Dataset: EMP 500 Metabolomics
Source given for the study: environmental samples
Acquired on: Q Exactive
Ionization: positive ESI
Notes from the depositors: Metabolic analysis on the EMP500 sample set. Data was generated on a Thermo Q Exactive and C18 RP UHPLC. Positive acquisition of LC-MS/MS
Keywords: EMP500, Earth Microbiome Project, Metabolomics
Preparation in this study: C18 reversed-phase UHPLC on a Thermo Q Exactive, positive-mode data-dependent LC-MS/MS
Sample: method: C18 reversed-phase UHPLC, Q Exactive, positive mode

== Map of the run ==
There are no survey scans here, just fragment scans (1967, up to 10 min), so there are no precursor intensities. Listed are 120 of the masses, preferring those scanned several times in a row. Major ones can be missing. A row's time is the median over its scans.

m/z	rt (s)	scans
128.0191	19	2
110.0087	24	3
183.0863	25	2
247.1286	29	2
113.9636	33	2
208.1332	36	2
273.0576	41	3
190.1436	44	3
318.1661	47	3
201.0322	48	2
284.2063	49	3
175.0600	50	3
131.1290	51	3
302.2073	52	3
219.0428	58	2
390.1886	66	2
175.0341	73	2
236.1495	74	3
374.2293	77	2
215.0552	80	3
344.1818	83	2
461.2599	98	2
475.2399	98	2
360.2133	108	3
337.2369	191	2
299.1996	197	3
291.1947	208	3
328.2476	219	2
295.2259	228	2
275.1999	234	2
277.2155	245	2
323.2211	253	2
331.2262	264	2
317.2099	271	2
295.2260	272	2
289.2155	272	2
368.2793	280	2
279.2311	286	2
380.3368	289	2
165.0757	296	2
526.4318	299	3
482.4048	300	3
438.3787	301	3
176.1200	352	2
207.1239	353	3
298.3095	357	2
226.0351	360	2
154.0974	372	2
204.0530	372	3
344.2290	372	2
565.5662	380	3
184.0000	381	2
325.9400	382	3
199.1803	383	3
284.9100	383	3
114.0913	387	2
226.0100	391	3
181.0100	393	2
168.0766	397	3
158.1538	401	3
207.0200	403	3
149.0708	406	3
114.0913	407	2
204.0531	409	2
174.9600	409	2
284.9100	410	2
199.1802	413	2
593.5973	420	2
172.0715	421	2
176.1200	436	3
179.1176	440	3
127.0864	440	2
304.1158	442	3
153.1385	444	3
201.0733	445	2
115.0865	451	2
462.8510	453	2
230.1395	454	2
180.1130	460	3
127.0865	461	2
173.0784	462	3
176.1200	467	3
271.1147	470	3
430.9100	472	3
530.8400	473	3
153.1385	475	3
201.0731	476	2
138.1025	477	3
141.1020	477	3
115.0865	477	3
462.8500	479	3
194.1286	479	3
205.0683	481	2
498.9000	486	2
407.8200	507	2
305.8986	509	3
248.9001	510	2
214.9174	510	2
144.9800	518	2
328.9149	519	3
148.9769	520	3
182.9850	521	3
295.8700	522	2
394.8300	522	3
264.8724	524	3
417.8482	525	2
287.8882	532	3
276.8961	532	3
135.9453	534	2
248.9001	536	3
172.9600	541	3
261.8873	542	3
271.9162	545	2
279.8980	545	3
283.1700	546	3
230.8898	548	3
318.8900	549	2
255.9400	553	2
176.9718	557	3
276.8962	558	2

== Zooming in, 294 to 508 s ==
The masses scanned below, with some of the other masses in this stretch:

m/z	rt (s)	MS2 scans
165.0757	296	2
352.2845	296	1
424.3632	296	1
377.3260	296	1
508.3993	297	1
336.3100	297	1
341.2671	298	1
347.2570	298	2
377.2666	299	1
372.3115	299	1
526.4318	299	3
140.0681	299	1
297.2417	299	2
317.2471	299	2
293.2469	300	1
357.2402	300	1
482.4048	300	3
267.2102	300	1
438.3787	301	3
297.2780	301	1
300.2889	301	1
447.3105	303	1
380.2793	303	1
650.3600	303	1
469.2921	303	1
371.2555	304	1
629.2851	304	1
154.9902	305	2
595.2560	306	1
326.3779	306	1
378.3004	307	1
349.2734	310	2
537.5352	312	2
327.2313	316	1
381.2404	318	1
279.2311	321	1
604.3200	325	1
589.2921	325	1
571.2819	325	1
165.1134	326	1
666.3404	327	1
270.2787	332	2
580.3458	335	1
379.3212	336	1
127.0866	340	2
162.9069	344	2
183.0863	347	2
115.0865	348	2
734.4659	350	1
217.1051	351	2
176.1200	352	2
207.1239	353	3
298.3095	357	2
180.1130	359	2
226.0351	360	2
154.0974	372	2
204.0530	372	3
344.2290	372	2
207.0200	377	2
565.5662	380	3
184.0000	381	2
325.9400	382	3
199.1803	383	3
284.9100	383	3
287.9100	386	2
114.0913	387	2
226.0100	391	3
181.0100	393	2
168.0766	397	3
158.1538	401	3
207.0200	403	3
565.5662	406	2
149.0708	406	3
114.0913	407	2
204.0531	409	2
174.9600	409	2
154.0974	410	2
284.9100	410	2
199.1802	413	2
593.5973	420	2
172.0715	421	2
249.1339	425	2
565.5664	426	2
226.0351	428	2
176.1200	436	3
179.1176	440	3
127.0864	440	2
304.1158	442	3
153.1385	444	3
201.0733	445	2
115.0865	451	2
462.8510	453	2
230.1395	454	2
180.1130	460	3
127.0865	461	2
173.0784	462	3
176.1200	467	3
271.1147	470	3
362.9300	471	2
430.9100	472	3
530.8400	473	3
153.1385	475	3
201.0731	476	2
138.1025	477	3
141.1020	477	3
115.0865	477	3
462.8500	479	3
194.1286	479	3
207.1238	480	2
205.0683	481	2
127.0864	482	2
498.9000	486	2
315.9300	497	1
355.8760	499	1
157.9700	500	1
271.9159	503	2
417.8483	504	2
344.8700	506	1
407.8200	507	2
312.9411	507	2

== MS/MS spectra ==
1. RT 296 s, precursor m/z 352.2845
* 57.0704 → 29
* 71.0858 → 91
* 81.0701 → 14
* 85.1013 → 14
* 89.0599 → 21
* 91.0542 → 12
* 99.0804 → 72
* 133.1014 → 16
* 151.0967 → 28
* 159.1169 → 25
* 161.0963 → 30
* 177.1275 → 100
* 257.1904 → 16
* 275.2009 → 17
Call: Ion formula probably C21H38NO3+.
Assigned peaks: 275.2009 C18H27O2+ | 257.1904 C18H25O+ | 177.1275 C12H17O+ loss of C9H21NO2 | 161.0963 C11H13O+ | 159.1169 C12H15+ | 133.1014 C10H13+ | 99.0804 C6H11O+ | 91.0542 C7H7+ | 85.1013 C6H13+ | 81.0701 C6H9+ | 71.0858 C5H11+ | 57.0704 C4H9+

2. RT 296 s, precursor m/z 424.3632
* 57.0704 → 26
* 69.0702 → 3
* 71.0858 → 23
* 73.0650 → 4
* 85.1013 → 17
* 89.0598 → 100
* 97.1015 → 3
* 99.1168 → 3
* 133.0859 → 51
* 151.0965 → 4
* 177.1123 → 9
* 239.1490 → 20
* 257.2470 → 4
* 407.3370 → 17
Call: [M+NH4]+ of C22H46O6; a weak lead is Laureth-5, CCCCCCCCCCCCOCCOCCOCCOCCOCCO or something close to it. Class: Organooxygen compounds.
Assigned peaks: 407.3370 C22H47O6+ loss of NH3 | 239.1490 C10H23O6+ loss of C12H27N | 85.1013 C6H13+ | 73.0650 C4H9O+ | 71.0858 C5H11+ | 57.0704 C4H9+

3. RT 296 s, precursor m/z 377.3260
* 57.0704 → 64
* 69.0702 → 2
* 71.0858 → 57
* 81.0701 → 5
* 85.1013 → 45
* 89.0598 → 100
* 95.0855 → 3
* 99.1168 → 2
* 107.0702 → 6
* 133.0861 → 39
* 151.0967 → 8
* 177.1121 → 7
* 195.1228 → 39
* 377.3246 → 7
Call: [M+H]+ of C21H44O5; a weak lead is 2-[2-[2-(2-tridecoxyethoxy)ethoxy]ethoxy]ethanol, CCCCCCCCCCCCCOCCOCCOCCOCCO or something close to it. Class: Organooxygen compounds.
Assigned peaks: 377.3246 C21H45O5+ precursor | 195.1228 C8H19O5+ loss of C13H26 | 151.0967 C6H15O4+ | 107.0702 C4H11O3+ | 85.1013 C6H13+ | 81.0701 C6H9+ | 71.0858 C5H11+ | 57.0704 C4H9+

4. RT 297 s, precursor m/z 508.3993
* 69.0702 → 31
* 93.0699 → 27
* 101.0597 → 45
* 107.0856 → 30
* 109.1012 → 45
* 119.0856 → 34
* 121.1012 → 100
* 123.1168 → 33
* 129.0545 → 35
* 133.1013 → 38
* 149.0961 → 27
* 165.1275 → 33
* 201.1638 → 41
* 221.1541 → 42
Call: Ion formula C30H54NO5+; adduct and structure open.
Assigned peaks: 221.1541 C14H21O2+ | 201.1638 C15H21+ | 165.1275 C11H17O+ | 149.0961 C10H13O+ | 133.1013 C10H13+ | 129.0545 C6H9O3+ | 123.1168 C9H15+ | 121.1012 C9H13+ | 119.0856 C9H11+ | 109.1012 C8H13+ | 107.0856 C8H11+ | 101.0597 C5H9O2+ | 93.0699 C7H9+ | 69.0702 C5H9+

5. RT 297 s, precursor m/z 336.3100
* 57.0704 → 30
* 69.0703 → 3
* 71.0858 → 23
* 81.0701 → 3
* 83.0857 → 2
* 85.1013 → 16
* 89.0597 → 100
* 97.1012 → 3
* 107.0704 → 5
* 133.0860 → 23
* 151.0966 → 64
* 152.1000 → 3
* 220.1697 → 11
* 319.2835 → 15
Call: Likely Triethylene Glycol Monododecyl Ether, CCCCCCCCCCCCOCCOCCOCCO or a close isomer (C18H38O4, [M+NH4]+). Class: Organooxygen compounds.
Assigned peaks: 319.2835 C18H39O4+ loss of NH3 | 151.0966 C6H15O4+ loss of C12H27N | 107.0704 C4H11O3+ | 85.1013 C6H13+ | 71.0858 C5H11+ | 57.0704 C4H9+

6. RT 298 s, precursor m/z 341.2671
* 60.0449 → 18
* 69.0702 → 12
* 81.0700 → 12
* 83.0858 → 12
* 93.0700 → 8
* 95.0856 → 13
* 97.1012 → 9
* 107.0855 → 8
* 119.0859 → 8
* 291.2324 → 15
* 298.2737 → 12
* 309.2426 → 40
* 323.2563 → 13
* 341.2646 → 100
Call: Mass differences fit H2O to 323.2563, CH4O to 309.2426. Small ions: 119.0859 C9H11+, 107.0855 C8H11+, 97.1012 C7H13+, 95.0856 C7H11+, 93.0700 C7H9+, 83.0858 C6H11+, 81.0700 C6H9+, 69.0702 C5H9+, 60.0449 C2H6NO+.

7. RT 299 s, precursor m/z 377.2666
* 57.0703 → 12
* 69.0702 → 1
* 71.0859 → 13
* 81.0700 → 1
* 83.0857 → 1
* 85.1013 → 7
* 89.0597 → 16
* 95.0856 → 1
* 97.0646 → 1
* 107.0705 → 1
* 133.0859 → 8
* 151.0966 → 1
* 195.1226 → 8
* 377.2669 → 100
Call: Ion formula probably C23H37O4+. This scan alone may not settle the call.
Assigned peaks: 377.2669 C23H37O4+ precursor | 151.0966 C6H15O4+ | 107.0705 C4H11O3+ | 97.0646 C6H9O+ | 95.0856 C7H11+ | 85.1013 C6H13+ | 83.0857 C6H11+ | 81.0700 C6H9+ | 71.0859 C5H11+ | 69.0702 C5H9+ | 57.0703 C4H9+

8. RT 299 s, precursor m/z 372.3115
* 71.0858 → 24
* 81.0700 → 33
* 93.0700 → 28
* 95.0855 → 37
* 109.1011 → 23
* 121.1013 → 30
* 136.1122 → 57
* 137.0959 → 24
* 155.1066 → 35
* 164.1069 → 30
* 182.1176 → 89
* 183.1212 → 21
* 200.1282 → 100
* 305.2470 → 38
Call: Ion formula probably C21H42NO4+.
Assigned peaks: 305.2470 C20H33O2+ | 200.1282 C10H18NO3+ loss of C11H24O | 182.1176 C10H16NO2+ | 164.1069 C10H14NO+ | 155.1066 C9H15O2+ | 137.0959 C9H13O+ | 121.1013 C9H13+ | 109.1011 C8H13+ | 95.0855 C7H11+ | 93.0700 C7H9+ | 81.0700 C6H9+ | 71.0858 C5H11+

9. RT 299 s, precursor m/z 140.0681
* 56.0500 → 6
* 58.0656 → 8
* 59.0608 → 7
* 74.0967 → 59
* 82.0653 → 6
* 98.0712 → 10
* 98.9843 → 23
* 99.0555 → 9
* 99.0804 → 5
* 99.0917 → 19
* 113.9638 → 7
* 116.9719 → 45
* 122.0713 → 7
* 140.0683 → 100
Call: Ion formula probably C5H11NNaO2+. This spectrum alone may not be enough to confirm it.

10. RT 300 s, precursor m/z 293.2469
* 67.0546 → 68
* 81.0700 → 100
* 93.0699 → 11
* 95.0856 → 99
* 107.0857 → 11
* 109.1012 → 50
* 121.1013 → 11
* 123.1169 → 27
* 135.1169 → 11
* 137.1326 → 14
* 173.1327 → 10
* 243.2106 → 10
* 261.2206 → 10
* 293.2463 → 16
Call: A weak lead: FA 18:3 methyl ester, C19H32O2, [M+H]+.
Assigned peaks: 293.2463 C19H33O2+ precursor | 261.2206 C18H29O+ loss of CH4O | 243.2106 C18H27+ | 137.1326 C10H17+ loss of C9H16O2 | 135.1169 C10H15+ loss of C9H18O2 | 123.1169 C9H15+ loss of C10H18O2 | 121.1013 C9H13+ loss of C10H20O2 | 109.1012 C8H13+ loss of C11H20O2 | 107.0857 C8H11+ loss of C11H22O2 | 95.0856 C7H11+ loss of C12H22O2 | 93.0699 C7H9+ | 81.0700 C6H9+ | 67.0546 C5H7+

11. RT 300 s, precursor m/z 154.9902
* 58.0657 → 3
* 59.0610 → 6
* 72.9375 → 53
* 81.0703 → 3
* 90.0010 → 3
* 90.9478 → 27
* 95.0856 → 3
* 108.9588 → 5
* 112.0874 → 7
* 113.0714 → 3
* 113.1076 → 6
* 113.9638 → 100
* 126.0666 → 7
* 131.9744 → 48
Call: Reads as inorganic or metal-containing ion.

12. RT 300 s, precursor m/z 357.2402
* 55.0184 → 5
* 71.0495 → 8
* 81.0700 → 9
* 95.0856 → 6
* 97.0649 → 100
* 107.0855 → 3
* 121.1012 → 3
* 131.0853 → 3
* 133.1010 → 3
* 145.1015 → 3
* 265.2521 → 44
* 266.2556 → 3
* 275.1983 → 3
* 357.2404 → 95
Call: Elutes with scan 5, and the two masses fit one molecule, C18H38O4, as [M+NH4]+ there and [M+K]+ here. Going by this scan only: Ion C21H34NaO3+, likely [M+Na]+ of C21H34O3; structure open. This scan alone may not settle the call.
Assigned peaks: 357.2404 C21H34NaO3+ precursor | 265.2521 C18H33O+ loss of C3HNaO2 | 97.0649 C6H9O+ | 95.0856 C7H11+ | 81.0700 C6H9+ | 71.0495 C4H7O+ | 55.0184 C3H3O+

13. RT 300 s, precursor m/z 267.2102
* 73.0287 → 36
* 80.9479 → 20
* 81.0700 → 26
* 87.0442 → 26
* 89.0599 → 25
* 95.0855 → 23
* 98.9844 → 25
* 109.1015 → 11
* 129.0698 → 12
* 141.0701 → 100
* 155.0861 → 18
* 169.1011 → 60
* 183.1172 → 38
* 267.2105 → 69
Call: Ion formula C20H27+; adduct and structure open. Another ion of the same compound would help confirm this.
Assigned peaks: 267.2105 C20H27+ precursor | 183.1172 C14H15+ loss of C6H12 | 169.1011 C13H13+ loss of C7H14 | 155.0861 C12H11+ loss of C8H16 | 141.0701 C11H9+ loss of C9H18 | 129.0698 C10H9+ loss of C10H18 | 109.1015 C8H13+ loss of C12H14 | 95.0855 C7H11+ loss of C13H16 | 81.0700 C6H9+ loss of C14H18

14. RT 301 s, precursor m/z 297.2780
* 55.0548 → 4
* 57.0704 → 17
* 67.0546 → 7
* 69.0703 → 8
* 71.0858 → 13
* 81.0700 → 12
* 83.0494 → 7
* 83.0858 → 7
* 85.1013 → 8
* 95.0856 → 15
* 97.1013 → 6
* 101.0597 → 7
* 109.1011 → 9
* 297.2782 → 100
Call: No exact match. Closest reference: FA 22:1 ([M+H]+ 339.3258), shifted by -42.0470 (-C3H6). That gives C19H36O2 ([M+H]+). Reads as C3H6 fewer (shorter chain). The link is tentative.
Assigned peaks: 297.2782 C19H37O2+ precursor | 109.1011 C8H13+ loss of C11H24O2 | 97.1013 C7H13+ | 95.0856 C7H11+ | 85.1013 C6H13+ | 83.0858 C6H11+ | 83.0494 C5H7O+ | 81.0700 C6H9+ | 71.0858 C5H11+ | 69.0703 C5H9+ | 67.0546 C5H7+ | 57.0704 C4H9+ | 55.0548 C4H7+

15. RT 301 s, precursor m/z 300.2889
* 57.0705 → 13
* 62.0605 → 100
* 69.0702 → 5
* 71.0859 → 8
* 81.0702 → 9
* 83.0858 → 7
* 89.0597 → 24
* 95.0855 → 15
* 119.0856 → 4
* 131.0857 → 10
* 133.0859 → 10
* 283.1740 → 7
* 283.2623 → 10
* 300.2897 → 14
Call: [M+H]+ of NAE 16:0, C18H37NO2 (rule-based lipid annotation).
Assigned peaks: 300.2897 C18H38NO2+ precursor | 283.2623 C18H35O2+ loss of NH3 | 119.0856 C9H11+ | 95.0855 C7H11+ | 83.0858 C6H11+ | 81.0702 C6H9+ | 71.0859 C5H11+ | 69.0702 C5H9+ | 62.0605 C2H8NO+ | 57.0705 C4H9+

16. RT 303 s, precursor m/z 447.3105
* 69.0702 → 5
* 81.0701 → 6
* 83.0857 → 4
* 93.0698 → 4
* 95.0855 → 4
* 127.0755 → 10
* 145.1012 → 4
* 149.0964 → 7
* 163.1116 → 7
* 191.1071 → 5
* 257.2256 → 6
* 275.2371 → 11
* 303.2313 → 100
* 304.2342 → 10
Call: Ion formula probably C27H43O5+.
Structure candidates for C27H42O5 [M+H]+, most likely first: CC(C)CCCC(C)C1CCC2C(=CC(=O)OC3(C)CCC(O)CC3=O)C(=O)CCC21C 14% | hyousterone A, CC(CCCC(C)(C)O)C1CCC2(O)C3=CC(=O)C4=CC(O)C(O)CC4(C)C3CCC12C 6% | none of these 80%
Assigned peaks: 303.2313 C20H31O2+ loss of C7H12O3 | 275.2371 C19H31O+ loss of C8H12O4 | 257.2256 C19H29+ loss of C8H14O5 | 191.1071 C12H15O2+ | 163.1116 C11H15O+ | 149.0964 C10H13O+ | 145.1012 C11H13+ | 127.0755 C7H11O2+ | 95.0855 C7H11+ | 81.0701 C6H9+ | 69.0702 C5H9+

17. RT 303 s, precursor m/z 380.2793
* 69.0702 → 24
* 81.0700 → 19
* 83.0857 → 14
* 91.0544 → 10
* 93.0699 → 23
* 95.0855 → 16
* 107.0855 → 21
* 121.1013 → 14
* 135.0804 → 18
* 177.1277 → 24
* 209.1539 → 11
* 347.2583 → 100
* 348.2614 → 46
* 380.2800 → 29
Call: Ion formula C22H38NO4+; adduct and structure open.
Assigned peaks: 380.2800 C22H38NO4+ precursor | 209.1539 C13H21O2+ loss of C9H17NO2 | 177.1277 C12H17O+ | 135.0804 C9H11O+ | 121.1013 C9H13+ | 107.0855 C8H11+ | 95.0855 C7H11+ | 93.0699 C7H9+ | 91.0544 C7H7+ | 83.0857 C6H11+ | 81.0700 C6H9+ | 69.0702 C5H9+

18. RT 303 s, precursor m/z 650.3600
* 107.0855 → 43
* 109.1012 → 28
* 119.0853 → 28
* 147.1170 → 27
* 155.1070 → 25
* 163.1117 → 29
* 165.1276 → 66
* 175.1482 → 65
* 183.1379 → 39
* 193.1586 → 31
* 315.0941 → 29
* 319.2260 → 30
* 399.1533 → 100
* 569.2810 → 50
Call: Small ions: 165.1276 C11H17O+, 155.1070 C9H15O2+, 147.1170 C11H15+, 119.0853 C9H11+, 109.1012 C8H13+, 107.0855 C8H11+.

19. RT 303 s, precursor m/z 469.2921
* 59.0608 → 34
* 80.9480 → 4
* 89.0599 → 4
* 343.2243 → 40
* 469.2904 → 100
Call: Ion formula C27H42NaO5+; adduct and structure open. Another ion of the same compound would help confirm this.
Assigned peaks: 469.2904 C27H42NaO5+ precursor | 343.2243 C20H32NaO3+ loss of C7H10O2

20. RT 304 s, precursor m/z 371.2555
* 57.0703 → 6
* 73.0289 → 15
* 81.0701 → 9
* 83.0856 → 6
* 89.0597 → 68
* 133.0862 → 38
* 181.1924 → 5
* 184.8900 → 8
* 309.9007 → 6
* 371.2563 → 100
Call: Ion formula probably C24H35O3+. This scan alone may not settle the call.
Assigned peaks: 371.2563 C24H35O3+ precursor | 83.0856 C6H11+ | 81.0701 C6H9+ | 73.0289 C3H5O2+ | 57.0703 C4H9+

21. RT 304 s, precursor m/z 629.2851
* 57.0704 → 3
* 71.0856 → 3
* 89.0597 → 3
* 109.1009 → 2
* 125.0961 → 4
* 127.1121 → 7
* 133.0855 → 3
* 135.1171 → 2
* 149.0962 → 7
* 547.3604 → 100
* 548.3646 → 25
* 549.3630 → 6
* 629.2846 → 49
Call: Small ions: 149.0962 C10H13O+, 127.1121 C8H15O+.

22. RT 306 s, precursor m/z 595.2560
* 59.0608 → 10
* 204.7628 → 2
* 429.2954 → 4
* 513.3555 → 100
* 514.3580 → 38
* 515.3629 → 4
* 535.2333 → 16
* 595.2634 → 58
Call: Mass differences fit C2H4O2 to 535.2333. Small ions: 59.0608 C2H7N2+.

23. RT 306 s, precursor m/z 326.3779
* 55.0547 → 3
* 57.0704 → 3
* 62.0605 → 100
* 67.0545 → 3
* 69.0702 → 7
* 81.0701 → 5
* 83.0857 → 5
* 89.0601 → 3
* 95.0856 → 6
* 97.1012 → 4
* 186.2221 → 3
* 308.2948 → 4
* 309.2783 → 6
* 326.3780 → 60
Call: Ion formula C22H48N+; adduct and structure open. This scan alone may not settle the call. Some main peaks are unassigned, so the spectrum may be mixed.

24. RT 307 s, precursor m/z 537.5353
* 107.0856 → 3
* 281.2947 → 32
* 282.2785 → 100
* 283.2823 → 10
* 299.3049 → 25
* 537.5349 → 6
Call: [M+H]+ of C34H68N2O2; a weak lead is N-[2-(hexadecanoylamino)ethyl]hexadecanamide, CCCCCCCCCCCCCCCC(=O)NCCNC(=O)CCCCCCCCCCCCCCC or something close to it. Class: Fatty Acyls.
Assigned peaks: 537.5349 C34H69N2O2+ precursor | 299.3049 C18H39N2O+ | 282.2785 C18H36NO+ | 281.2947 C18H37N2+

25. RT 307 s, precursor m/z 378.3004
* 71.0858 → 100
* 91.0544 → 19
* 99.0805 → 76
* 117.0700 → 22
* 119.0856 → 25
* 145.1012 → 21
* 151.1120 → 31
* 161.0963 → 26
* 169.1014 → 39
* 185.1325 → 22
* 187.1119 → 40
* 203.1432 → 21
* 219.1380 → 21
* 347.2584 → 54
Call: Ion formula probably C23H40NO3+. This scan alone may not settle the call.
Assigned peaks: 347.2584 C22H35O3+ loss of CH5N | 219.1380 C14H19O2+ loss of C9H21NO | 203.1432 C14H19O+ loss of C9H21NO2 | 187.1119 C13H15O+ | 185.1325 C14H17+ | 169.1014 C13H13+ | 161.0963 C11H13O+ | 151.1120 C10H15O+ | 145.1012 C11H13+ | 119.0856 C9H11+ | 117.0700 C9H9+ | 99.0805 C6H11O+ | 91.0544 C7H7+ | 71.0858 C5H11+

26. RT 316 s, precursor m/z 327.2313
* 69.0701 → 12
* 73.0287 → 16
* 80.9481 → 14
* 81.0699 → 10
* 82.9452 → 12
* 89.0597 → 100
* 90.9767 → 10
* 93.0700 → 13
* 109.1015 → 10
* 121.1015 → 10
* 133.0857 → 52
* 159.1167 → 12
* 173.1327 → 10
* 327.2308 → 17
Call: Ion formula probably C22H31O2+.
Assigned peaks: 327.2308 C22H31O2+ precursor | 173.1327 C13H17+ loss of C9H14O2 | 159.1167 C12H15+ loss of C10H16O2 | 121.1015 C9H13+ | 109.1015 C8H13+ | 93.0700 C7H9+ | 81.0699 C6H9+ | 73.0287 C3H5O2+ | 69.0701 C5H9+

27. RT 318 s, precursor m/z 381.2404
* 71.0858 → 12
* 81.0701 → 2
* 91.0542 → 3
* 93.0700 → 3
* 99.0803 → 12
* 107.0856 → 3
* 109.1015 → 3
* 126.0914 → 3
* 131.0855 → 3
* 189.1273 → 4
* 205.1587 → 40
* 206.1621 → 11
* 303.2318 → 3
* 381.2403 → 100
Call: Tentative formulas, best first: C17H37N2O5S+, score 0.26. Small ions: 131.0855 C10H11+, 126.0914 C7H12NO+, 109.1015 C8H13+, 107.0856 C8H11+, 93.0700 C7H9+, 91.0542 C7H7+, 81.0701 C6H9+, 71.0858 C5H11+.

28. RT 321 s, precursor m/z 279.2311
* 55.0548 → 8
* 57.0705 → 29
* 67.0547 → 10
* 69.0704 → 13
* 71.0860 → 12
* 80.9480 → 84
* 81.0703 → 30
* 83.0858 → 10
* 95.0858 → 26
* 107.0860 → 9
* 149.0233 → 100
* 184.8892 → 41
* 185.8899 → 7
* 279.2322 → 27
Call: Ion formula probably C18H31O2+. Some main peaks are unassigned, so the spectrum may be mixed.

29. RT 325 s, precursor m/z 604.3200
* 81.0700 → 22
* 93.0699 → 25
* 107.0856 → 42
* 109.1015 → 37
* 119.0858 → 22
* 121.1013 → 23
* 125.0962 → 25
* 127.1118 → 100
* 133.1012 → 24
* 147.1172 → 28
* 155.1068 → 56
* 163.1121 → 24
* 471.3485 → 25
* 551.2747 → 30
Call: Small ions: 163.1121 C11H15O+, 155.1068 C9H15O2+, 147.1172 C11H15+, 133.1012 C10H13+, 127.1118 C8H15O+, 125.0962 C8H13O+, 121.1013 C9H13+, 119.0858 C9H11+, 109.1015 C8H13+, 107.0856 C8H11+, 93.0699 C7H9+, 81.0700 C6H9+.

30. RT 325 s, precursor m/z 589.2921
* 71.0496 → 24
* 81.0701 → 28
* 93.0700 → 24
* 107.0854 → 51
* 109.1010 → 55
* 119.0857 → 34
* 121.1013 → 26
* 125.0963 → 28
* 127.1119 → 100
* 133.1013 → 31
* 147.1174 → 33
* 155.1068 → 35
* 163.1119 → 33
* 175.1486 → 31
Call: Tentative formulas, best first: C32H46O8P+, score 0.41; C39H41O5+, score 0.10. Small ions: 163.1119 C11H15O+, 155.1068 C9H15O2+, 147.1174 C11H15+, 133.1013 C10H13+, 127.1119 C8H15O+, 125.0963 C8H13O+, 121.1013 C9H13+, 119.0857 C9H11+, 109.1010 C8H13+, 107.0854 C8H11+, 93.0700 C7H9+, 81.0701 C6H9+, 71.0496 C4H7O+.

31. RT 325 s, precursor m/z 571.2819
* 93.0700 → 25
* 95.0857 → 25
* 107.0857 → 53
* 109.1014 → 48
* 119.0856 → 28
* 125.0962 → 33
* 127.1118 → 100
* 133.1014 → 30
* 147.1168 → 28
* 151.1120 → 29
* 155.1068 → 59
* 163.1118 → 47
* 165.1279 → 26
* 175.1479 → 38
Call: Tentative formulas, best first: C39H39O4+, score 0.44; C22H43N4O13+, score 0.18. Small ions: 165.1279 C11H17O+, 163.1118 C11H15O+, 155.1068 C9H15O2+, 151.1120 C10H15O+, 147.1168 C11H15+, 133.1014 C10H13+, 127.1118 C8H15O+, 125.0962 C8H13O+, 119.0856 C9H11+, 109.1014 C8H13+, 107.0857 C8H11+, 95.0857 C7H11+, 93.0700 C7H9+.

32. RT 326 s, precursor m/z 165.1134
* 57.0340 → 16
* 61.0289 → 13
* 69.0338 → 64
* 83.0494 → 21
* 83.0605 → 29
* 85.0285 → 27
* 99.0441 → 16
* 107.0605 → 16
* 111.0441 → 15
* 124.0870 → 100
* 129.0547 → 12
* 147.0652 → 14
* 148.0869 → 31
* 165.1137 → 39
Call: Ion formula probably C8H13N4+.

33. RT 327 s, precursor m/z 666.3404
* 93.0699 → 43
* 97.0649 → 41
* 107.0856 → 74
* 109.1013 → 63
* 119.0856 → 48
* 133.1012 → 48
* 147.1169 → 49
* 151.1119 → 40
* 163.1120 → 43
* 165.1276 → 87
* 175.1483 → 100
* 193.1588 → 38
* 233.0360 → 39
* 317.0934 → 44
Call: Tentative formulas, best first: C34H53NO10P+, score 0.13. Small ions: 165.1276 C11H17O+, 163.1120 C11H15O+, 151.1119 C10H15O+, 147.1169 C11H15+, 133.1012 C10H13+, 119.0856 C9H11+, 109.1013 C8H13+, 107.0856 C8H11+, 97.0649 C6H9O+, 93.0699 C7H9+.

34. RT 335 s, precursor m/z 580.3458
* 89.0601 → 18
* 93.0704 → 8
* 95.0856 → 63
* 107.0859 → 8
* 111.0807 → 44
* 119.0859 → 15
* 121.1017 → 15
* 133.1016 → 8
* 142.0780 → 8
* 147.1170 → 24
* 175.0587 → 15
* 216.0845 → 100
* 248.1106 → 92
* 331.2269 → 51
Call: Small ions: 147.1170 C11H15+, 133.1016 C10H13+, 121.1017 C9H13+, 119.0859 C9H11+, 111.0807 C7H11O+, 107.0859 C8H11+, 95.0856 C7H11+, 93.0704 C7H9+, 89.0601 C4H9O2+. Possible markers: 89.0601 (polyethylene glycol unit).

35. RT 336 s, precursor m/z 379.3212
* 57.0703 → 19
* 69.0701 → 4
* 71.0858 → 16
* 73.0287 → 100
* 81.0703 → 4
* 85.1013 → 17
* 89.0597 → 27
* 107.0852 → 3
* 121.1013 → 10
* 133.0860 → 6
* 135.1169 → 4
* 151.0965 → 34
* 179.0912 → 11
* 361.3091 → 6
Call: Ion formula probably C24H43O3+. This scan alone may not settle the call.
Assigned peaks: 361.3091 C24H41O2+ loss of H2O | 121.1013 C9H13+ | 85.1013 C6H13+ | 81.0703 C6H9+ | 73.0287 C3H5O2+ | 71.0858 C5H11+ | 69.0701 C5H9+ | 57.0703 C4H9+

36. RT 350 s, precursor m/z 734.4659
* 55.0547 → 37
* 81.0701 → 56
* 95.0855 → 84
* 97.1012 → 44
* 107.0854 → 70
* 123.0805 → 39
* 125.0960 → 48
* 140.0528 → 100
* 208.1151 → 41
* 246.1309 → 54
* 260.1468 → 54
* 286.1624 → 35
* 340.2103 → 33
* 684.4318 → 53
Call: Small ions: 123.0805 C8H11O+, 107.0854 C8H11+, 97.1012 C7H13+, 95.0855 C7H11+, 81.0701 C6H9+, 55.0547 C4H7+.

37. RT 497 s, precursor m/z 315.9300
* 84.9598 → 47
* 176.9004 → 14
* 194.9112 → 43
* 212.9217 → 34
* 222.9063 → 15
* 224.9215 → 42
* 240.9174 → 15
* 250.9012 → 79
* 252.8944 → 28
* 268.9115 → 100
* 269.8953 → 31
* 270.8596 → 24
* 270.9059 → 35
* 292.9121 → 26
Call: Reads as inorganic or metal-containing ion.

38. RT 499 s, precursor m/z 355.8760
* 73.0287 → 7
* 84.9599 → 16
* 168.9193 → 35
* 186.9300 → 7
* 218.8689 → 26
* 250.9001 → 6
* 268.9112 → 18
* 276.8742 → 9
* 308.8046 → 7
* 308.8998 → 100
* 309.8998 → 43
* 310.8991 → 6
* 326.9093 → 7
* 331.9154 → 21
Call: Reads as inorganic or metal-containing ion.

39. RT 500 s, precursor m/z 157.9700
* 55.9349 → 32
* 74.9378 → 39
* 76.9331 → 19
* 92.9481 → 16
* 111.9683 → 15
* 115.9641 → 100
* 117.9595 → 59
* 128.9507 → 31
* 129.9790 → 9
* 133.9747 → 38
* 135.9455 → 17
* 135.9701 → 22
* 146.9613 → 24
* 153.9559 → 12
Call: Reads as inorganic or metal-containing ion.

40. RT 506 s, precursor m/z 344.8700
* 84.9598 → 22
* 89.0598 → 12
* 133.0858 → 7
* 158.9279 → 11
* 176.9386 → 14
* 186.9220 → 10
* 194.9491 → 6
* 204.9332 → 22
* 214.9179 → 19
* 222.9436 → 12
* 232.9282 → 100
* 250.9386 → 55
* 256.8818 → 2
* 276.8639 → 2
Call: Reads as inorganic or metal-containing ion.

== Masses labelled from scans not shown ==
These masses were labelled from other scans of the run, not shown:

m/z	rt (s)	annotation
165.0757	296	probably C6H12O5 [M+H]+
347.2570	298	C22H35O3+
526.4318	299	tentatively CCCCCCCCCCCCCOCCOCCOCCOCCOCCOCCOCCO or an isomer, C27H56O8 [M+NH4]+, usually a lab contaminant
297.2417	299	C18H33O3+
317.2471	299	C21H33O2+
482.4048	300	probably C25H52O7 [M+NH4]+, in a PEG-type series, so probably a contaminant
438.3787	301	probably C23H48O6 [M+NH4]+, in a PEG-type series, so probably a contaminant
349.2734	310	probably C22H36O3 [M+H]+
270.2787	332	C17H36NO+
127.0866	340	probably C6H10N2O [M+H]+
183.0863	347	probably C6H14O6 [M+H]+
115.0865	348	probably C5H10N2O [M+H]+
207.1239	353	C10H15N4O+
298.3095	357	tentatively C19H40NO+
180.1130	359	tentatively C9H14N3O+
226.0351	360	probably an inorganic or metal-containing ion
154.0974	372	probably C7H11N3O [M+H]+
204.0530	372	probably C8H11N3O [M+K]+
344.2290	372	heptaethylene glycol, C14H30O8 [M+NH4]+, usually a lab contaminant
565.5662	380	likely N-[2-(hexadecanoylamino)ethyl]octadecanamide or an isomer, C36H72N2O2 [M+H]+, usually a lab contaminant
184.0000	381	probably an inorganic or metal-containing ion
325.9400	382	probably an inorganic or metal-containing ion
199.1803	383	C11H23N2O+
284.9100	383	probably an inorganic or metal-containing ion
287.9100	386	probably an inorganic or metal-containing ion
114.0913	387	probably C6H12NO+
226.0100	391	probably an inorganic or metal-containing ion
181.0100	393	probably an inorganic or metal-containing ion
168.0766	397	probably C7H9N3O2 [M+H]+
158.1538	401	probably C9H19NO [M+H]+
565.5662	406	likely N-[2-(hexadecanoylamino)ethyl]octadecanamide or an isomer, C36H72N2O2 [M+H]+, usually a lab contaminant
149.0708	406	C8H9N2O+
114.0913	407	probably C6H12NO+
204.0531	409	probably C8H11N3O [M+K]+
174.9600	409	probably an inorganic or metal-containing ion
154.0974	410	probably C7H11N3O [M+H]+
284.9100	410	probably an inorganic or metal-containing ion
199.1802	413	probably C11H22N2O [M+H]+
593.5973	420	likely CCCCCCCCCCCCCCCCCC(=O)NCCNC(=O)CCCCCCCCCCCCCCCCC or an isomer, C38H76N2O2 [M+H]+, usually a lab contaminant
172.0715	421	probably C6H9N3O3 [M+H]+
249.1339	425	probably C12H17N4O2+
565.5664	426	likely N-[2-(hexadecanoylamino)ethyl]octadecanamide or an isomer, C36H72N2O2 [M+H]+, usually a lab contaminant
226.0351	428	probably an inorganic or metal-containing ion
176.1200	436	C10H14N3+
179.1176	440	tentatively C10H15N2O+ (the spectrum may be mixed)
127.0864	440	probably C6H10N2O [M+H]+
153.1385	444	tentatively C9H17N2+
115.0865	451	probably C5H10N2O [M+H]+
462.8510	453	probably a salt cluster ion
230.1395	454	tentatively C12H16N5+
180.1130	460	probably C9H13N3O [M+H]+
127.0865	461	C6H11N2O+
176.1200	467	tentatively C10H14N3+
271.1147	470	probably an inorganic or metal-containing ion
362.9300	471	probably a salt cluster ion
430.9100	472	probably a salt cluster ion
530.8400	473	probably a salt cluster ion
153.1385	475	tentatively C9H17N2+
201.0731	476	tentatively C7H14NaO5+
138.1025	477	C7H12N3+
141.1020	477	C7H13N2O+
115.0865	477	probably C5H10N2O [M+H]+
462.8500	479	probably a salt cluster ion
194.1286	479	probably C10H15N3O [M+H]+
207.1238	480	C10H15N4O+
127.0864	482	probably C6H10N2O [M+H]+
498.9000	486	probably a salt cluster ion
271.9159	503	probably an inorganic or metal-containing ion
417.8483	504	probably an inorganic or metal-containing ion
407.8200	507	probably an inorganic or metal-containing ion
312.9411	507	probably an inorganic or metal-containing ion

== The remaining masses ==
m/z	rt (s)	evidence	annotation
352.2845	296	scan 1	tentatively C21H38NO3+
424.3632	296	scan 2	tentatively Laureth-5 or an isomer, C22H46O6 [M+NH4]+, usually a lab contaminant
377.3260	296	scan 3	tentatively 2-[2-[2-(2-tridecoxyethoxy)ethoxy]ethoxy]ethanol or an isomer, C21H44O5 [M+H]+, usually a lab contaminant
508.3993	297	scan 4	C30H54NO5+
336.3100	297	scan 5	likely Triethylene Glycol Monododecyl Ether or an isomer, C18H38O4 [M+NH4]+, usually a lab contaminant
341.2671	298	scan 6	not assigned
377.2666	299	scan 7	tentatively C23H37O4+
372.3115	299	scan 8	tentatively C21H42NO4+
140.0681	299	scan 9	tentatively C5H11NNaO2+
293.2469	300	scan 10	tentatively FA 18:3 methyl ester, C19H32O2 [M+H]+
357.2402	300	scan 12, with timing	probably C21H34O3 [M+Na]+, though it may just be [M+K]+ of the molecule that gives 336.3100 (likely Triethylene Glycol Monododecyl Ether or an isomer), usually a lab contaminant
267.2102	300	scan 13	probably C20H27+
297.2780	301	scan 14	probably C19H36O2 [M+H]+
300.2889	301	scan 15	NAE 16:0, C18H37NO2 [M+H]+
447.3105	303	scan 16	tentatively C27H43O5+
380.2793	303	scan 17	C22H38NO4+
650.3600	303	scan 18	not assigned
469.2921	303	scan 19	probably C27H42NaO5+
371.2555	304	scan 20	tentatively C24H35O3+
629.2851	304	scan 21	not assigned
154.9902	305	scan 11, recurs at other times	probably an inorganic or metal-containing ion (perhaps background, or a peak's tail)
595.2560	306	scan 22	not assigned
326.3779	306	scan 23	probably C22H48N+ (the spectrum may be mixed)
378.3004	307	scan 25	tentatively C23H40NO3+
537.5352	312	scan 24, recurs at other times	tentatively N-[2-(hexadecanoylamino)ethyl]hexadecanamide or an isomer, C34H68N2O2 [M+H]+, usually a lab contaminant (perhaps background, or a peak's tail)
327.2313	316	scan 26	tentatively C22H31O2+
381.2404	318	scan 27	not assigned
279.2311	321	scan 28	tentatively C18H31O2+ (the spectrum may be mixed)
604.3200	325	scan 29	not assigned
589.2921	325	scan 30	not assigned
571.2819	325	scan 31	not assigned
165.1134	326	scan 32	tentatively C8H13N4+
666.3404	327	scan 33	not assigned
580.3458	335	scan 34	not assigned
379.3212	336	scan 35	tentatively C24H43O3+
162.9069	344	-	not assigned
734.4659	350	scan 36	not assigned
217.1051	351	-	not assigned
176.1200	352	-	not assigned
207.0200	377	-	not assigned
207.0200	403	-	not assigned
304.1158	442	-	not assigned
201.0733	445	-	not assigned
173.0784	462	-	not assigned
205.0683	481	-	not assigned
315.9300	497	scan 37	probably an inorganic or metal-containing ion
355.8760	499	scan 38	probably an inorganic or metal-containing ion
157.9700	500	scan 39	probably an inorganic or metal-containing ion
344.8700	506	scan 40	probably an inorganic or metal-containing ion